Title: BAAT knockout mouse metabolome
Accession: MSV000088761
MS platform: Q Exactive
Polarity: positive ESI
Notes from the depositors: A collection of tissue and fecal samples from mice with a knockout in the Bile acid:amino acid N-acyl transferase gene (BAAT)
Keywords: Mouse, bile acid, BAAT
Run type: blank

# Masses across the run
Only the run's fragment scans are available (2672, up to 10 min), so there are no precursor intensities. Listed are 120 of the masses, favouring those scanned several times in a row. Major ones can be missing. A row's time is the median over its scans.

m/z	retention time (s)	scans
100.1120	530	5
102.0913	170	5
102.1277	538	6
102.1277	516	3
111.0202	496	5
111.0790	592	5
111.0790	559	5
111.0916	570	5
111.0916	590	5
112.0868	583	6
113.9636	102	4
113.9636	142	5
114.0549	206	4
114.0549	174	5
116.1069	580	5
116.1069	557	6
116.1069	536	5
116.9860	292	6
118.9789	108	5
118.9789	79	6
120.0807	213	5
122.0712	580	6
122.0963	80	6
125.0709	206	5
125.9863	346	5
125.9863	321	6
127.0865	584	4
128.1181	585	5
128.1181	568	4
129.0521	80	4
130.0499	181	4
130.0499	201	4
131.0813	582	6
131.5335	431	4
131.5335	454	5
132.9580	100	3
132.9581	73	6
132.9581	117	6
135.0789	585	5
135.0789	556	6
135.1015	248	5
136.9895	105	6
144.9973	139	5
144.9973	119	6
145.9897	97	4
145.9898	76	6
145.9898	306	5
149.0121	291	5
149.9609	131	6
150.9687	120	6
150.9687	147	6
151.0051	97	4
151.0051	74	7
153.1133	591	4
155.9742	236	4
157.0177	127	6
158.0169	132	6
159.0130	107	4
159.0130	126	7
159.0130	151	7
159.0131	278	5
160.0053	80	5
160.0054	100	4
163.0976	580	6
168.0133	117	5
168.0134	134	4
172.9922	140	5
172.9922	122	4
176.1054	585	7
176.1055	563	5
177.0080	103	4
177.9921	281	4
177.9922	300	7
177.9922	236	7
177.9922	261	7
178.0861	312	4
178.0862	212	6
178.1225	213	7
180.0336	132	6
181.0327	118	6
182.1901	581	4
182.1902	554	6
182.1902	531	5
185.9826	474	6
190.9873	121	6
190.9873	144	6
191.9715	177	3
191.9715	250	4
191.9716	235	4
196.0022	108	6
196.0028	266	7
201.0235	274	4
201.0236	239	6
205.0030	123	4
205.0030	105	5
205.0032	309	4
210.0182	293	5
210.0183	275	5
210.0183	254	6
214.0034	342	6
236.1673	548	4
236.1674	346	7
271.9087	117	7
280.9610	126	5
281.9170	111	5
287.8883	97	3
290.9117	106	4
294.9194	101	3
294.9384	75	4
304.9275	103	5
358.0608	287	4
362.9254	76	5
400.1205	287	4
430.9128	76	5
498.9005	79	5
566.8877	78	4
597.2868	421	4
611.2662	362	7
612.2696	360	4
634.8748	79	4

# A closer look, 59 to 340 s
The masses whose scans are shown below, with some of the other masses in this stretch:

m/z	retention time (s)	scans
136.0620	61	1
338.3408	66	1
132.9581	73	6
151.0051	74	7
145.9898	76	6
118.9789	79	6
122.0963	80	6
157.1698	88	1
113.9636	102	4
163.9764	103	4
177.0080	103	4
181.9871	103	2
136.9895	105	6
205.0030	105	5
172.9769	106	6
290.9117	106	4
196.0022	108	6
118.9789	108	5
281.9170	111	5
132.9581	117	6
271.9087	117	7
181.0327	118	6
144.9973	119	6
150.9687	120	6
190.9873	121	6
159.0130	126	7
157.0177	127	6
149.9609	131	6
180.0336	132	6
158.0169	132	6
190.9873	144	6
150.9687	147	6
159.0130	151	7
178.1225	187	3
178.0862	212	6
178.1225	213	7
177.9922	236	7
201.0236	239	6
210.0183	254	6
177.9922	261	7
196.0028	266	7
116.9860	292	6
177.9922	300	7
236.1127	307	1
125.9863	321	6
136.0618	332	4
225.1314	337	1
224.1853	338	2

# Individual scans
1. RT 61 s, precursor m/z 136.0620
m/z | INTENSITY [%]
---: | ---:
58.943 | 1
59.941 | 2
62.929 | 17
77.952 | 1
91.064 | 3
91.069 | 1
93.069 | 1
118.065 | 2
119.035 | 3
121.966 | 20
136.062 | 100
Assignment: Composition C5H6N5+; not identified further. This scan alone may not settle the call.

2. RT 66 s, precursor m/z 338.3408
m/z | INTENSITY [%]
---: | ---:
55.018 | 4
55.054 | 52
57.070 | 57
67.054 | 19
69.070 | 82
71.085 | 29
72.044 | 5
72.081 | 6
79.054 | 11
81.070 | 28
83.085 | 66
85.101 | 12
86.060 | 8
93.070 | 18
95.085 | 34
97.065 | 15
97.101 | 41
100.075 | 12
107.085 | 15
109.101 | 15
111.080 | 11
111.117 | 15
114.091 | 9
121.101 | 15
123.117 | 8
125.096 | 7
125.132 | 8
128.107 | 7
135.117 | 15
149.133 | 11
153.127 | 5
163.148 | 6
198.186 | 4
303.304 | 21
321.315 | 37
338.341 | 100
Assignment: FA 22:1 amide, C22H43NO, [M+H]+ (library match).
Peaks:
- 55.054 = C4H7+
- 57.070 = C4H9+
- 67.054 = C5H7+
- 69.070 = C5H9+
- 71.085 = C5H11+
- 79.054 = C6H7+
- 81.070 = C6H9+
- 83.085 = C6H11+
- 85.101 = C6H13+
- 86.060 = C4H8NO+
- 93.070 = C7H9+
- 95.085 = C7H11+
- 97.065 = C6H9O+
- 97.101 = C7H13+
- 100.075 = C5H10NO+
- 107.085 = C8H11+
- 109.101 = C8H13+
- 111.080 = C7H11O+
- 111.117 = C8H15+
- 114.091 = C6H12NO+
- 121.101 = C9H13+
- 123.117 = C9H15+
- 125.096 = C8H13O+
- 125.132 = C9H17+
- 128.107 = C7H14NO+
- 135.117 = C10H15+
- 149.133 = C11H17+
- 163.148 = C12H19+
- 303.304 = C22H39+
- 321.315 = C22H41O+
- 338.341 = precursor

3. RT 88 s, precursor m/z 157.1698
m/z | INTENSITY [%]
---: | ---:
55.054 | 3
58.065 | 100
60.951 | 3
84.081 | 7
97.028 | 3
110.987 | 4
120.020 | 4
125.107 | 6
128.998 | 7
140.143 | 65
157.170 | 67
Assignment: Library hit: 4-Amino-2,2,6,6-tetramethylpyridine; C9H20N2; [M+H]+; CC1(C)CC(N)CC(C)(C)N1. Class: Piperidines.
Peaks:
- 55.054 = C4H7+
- 58.065 = C3H8N+
- 84.081 = C5H10N+ tetrahydropyridinium (piperidine type)
- 140.143 = C9H18N+
- 157.170 = precursor

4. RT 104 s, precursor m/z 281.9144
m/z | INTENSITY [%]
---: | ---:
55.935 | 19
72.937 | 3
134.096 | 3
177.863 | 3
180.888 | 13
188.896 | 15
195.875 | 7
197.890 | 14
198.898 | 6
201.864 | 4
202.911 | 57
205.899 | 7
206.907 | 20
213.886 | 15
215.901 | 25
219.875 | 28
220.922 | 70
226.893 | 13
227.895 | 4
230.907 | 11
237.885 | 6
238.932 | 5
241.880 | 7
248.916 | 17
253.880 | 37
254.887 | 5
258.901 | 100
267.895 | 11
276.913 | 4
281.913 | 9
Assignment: Reads as inorganic or metal-containing ion. Confidence 0.80.

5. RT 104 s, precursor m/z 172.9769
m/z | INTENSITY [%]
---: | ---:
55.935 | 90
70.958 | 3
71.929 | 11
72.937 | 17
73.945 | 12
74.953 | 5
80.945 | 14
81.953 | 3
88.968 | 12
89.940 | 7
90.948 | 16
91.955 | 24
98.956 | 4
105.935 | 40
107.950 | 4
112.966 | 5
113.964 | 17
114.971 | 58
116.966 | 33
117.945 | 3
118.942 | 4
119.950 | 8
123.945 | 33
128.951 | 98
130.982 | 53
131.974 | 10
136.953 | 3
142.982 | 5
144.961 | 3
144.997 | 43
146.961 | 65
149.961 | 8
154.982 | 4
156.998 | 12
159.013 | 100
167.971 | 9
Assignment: Reads as inorganic or metal-containing ion. Confidence 0.80.

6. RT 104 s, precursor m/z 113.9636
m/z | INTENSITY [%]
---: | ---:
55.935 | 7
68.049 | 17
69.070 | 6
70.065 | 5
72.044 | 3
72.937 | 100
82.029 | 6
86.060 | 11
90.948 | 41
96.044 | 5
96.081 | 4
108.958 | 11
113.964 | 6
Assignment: Likely iron adduct ion: FeC2H4NO+. Confidence 0.97.

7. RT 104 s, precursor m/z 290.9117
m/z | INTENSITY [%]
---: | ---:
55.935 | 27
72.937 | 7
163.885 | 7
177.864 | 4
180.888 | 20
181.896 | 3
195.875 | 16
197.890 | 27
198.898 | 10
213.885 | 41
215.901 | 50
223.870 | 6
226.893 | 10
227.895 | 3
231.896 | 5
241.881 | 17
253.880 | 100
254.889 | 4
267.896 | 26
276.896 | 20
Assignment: Reads as inorganic or metal-containing ion. Confidence 0.80.

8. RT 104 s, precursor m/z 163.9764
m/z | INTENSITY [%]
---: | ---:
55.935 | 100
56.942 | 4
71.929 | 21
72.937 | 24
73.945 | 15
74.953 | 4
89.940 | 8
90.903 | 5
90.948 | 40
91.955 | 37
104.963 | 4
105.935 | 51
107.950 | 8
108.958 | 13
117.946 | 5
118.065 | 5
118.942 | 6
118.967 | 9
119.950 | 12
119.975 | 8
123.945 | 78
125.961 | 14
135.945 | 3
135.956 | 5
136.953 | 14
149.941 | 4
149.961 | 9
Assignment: Reads as inorganic or metal-containing ion. Confidence 0.80.

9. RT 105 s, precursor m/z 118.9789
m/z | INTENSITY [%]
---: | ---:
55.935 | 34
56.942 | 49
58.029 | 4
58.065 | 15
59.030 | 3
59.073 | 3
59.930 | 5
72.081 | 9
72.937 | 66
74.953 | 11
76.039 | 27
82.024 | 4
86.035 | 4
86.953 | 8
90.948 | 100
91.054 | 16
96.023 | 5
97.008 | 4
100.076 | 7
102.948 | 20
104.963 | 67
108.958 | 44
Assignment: Reads as inorganic or metal-containing ion. Confidence 0.80.

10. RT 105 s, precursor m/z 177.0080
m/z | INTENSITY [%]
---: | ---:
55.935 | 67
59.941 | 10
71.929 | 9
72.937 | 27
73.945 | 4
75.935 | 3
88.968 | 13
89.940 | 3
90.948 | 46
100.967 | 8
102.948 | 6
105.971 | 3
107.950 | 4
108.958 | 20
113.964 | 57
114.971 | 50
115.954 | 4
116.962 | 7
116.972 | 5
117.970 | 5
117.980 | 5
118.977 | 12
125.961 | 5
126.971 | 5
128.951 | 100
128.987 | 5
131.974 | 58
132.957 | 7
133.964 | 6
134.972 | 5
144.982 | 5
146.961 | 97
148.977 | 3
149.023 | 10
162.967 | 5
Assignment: Reads as inorganic or metal-containing ion. Confidence 0.80.

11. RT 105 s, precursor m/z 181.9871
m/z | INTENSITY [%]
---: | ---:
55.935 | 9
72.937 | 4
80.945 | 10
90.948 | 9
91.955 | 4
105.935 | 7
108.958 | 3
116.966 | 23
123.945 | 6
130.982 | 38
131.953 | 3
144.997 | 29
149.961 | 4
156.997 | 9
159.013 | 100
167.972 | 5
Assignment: Reads as inorganic or metal-containing ion. Confidence 0.80.

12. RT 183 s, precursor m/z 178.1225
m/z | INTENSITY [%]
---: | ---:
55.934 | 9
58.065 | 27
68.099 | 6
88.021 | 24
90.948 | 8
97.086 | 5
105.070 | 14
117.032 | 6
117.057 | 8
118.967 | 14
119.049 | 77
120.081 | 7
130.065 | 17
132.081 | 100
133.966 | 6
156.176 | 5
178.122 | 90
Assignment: Composition C11H16NO+; not identified further. Confidence 1.00.
Structure candidates for C11H16NO [M]+, most likely first:
- 21% trimethyl(phenacyl)azanium, C[N+](C)(C)CC(=O)c1ccccc1
- 21% (2-formylphenyl)methyl-trimethylazanium, C[N+](C)(C)Cc1ccccc1C=O
- 58% something else
Peaks:
- 58.065 = C3H8N+
- 105.070 = C8H9+
- 119.049 = C8H7O+
- 120.081 = C8H10N+
- 130.065 = C9H8N+
- 132.081 = C9H10N+
- 178.122 = precursor

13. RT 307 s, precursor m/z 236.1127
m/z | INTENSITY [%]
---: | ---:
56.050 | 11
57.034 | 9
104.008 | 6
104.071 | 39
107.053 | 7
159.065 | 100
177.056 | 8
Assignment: Composition C9H18NO6+; not identified further. Confidence 1.00.
Peaks:
- 57.034 = C3H5O+
- 159.065 = C7H11O4+

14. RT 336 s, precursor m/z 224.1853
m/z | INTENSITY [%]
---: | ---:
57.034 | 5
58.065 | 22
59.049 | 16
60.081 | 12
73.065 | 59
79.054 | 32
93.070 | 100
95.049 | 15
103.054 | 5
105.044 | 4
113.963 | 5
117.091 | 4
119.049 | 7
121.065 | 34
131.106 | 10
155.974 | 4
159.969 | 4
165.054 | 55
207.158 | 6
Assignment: Ion formula probably C10H26NO4+. Confidence 0.65.
Peaks:
- 57.034 = C3H5O+
- 59.049 = C3H7O+
- 73.065 = C4H9O+
- 79.054 = C6H7+
- 93.070 = C7H9+
- 95.049 = C6H7O+
- 131.106 = C7H15O2+
- 207.158 = C10H23O4+

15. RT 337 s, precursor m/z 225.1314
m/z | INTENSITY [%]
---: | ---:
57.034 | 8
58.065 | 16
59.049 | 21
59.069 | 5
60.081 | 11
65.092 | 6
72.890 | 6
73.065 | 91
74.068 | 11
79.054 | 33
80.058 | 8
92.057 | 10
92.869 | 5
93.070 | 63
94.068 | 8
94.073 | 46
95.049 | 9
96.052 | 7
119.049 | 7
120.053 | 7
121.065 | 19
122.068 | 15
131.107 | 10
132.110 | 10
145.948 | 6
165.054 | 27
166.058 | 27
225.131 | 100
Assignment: Losses from the precursor: C3H9N to 166.058. Fragments with one fitting formula: 131.107 C7H15O2+, 121.065 C8H9O+, 95.049 C6H7O+, 93.070 C7H9+, 79.054 C6H7+, 73.065 C4H9O+, 60.081 C3H10N+, 59.049 C3H7O+, 58.065 C3H8N+, 57.034 C3H5O+. No confident formula. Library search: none.

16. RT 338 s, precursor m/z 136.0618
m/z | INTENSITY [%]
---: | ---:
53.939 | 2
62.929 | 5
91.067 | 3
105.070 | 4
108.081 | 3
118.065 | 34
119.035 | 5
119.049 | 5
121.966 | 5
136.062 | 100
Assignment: Ion formula probably C5H6N5+.

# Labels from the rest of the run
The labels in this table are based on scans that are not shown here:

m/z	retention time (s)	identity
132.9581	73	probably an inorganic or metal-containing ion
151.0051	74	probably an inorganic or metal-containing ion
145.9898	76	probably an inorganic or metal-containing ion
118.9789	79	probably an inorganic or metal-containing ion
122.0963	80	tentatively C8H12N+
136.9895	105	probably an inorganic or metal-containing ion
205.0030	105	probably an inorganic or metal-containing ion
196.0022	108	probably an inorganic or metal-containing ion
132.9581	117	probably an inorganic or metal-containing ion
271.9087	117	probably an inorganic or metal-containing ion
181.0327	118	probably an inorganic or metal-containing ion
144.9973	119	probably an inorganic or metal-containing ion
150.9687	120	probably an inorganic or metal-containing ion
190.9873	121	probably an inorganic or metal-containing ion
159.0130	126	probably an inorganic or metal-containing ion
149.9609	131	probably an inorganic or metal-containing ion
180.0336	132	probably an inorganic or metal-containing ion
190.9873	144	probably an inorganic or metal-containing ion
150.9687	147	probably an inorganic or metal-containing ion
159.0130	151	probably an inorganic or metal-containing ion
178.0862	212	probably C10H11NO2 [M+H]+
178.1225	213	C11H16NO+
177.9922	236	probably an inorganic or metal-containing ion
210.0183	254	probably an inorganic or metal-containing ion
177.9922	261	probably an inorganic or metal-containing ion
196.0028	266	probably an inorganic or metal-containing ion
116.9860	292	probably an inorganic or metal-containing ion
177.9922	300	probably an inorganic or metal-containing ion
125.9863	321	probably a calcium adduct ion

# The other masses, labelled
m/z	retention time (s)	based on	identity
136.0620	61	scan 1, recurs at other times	probably C5H6N5+ (perhaps background, or a peak's tail)
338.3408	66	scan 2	putatively FA 22:1 amide, C22H43NO [M+H]+, usually a lab contaminant
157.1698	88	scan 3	putatively 4-Amino-2,2,6,6-tetramethylpyridine, C9H20N2 [M+H]+, usually a lab contaminant
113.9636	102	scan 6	probably an iron adduct ion
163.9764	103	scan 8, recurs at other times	probably an inorganic or metal-containing ion (perhaps background, or a peak's tail)
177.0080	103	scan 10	probably an inorganic or metal-containing ion
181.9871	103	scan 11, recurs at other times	probably an inorganic or metal-containing ion (perhaps background, or a peak's tail)
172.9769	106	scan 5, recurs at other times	probably an inorganic or metal-containing ion (perhaps background, or a peak's tail)
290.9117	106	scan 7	probably an inorganic or metal-containing ion
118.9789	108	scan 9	probably an inorganic or metal-containing ion
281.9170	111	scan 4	probably an inorganic or metal-containing ion
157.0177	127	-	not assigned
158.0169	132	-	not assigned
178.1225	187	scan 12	C11H16NO+
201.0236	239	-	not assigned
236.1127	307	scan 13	C9H18NO6+
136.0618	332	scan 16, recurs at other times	tentatively C5H6N5+ (perhaps background, or a peak's tail)
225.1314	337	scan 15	not assigned
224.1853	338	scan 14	tentatively C10H26NO4+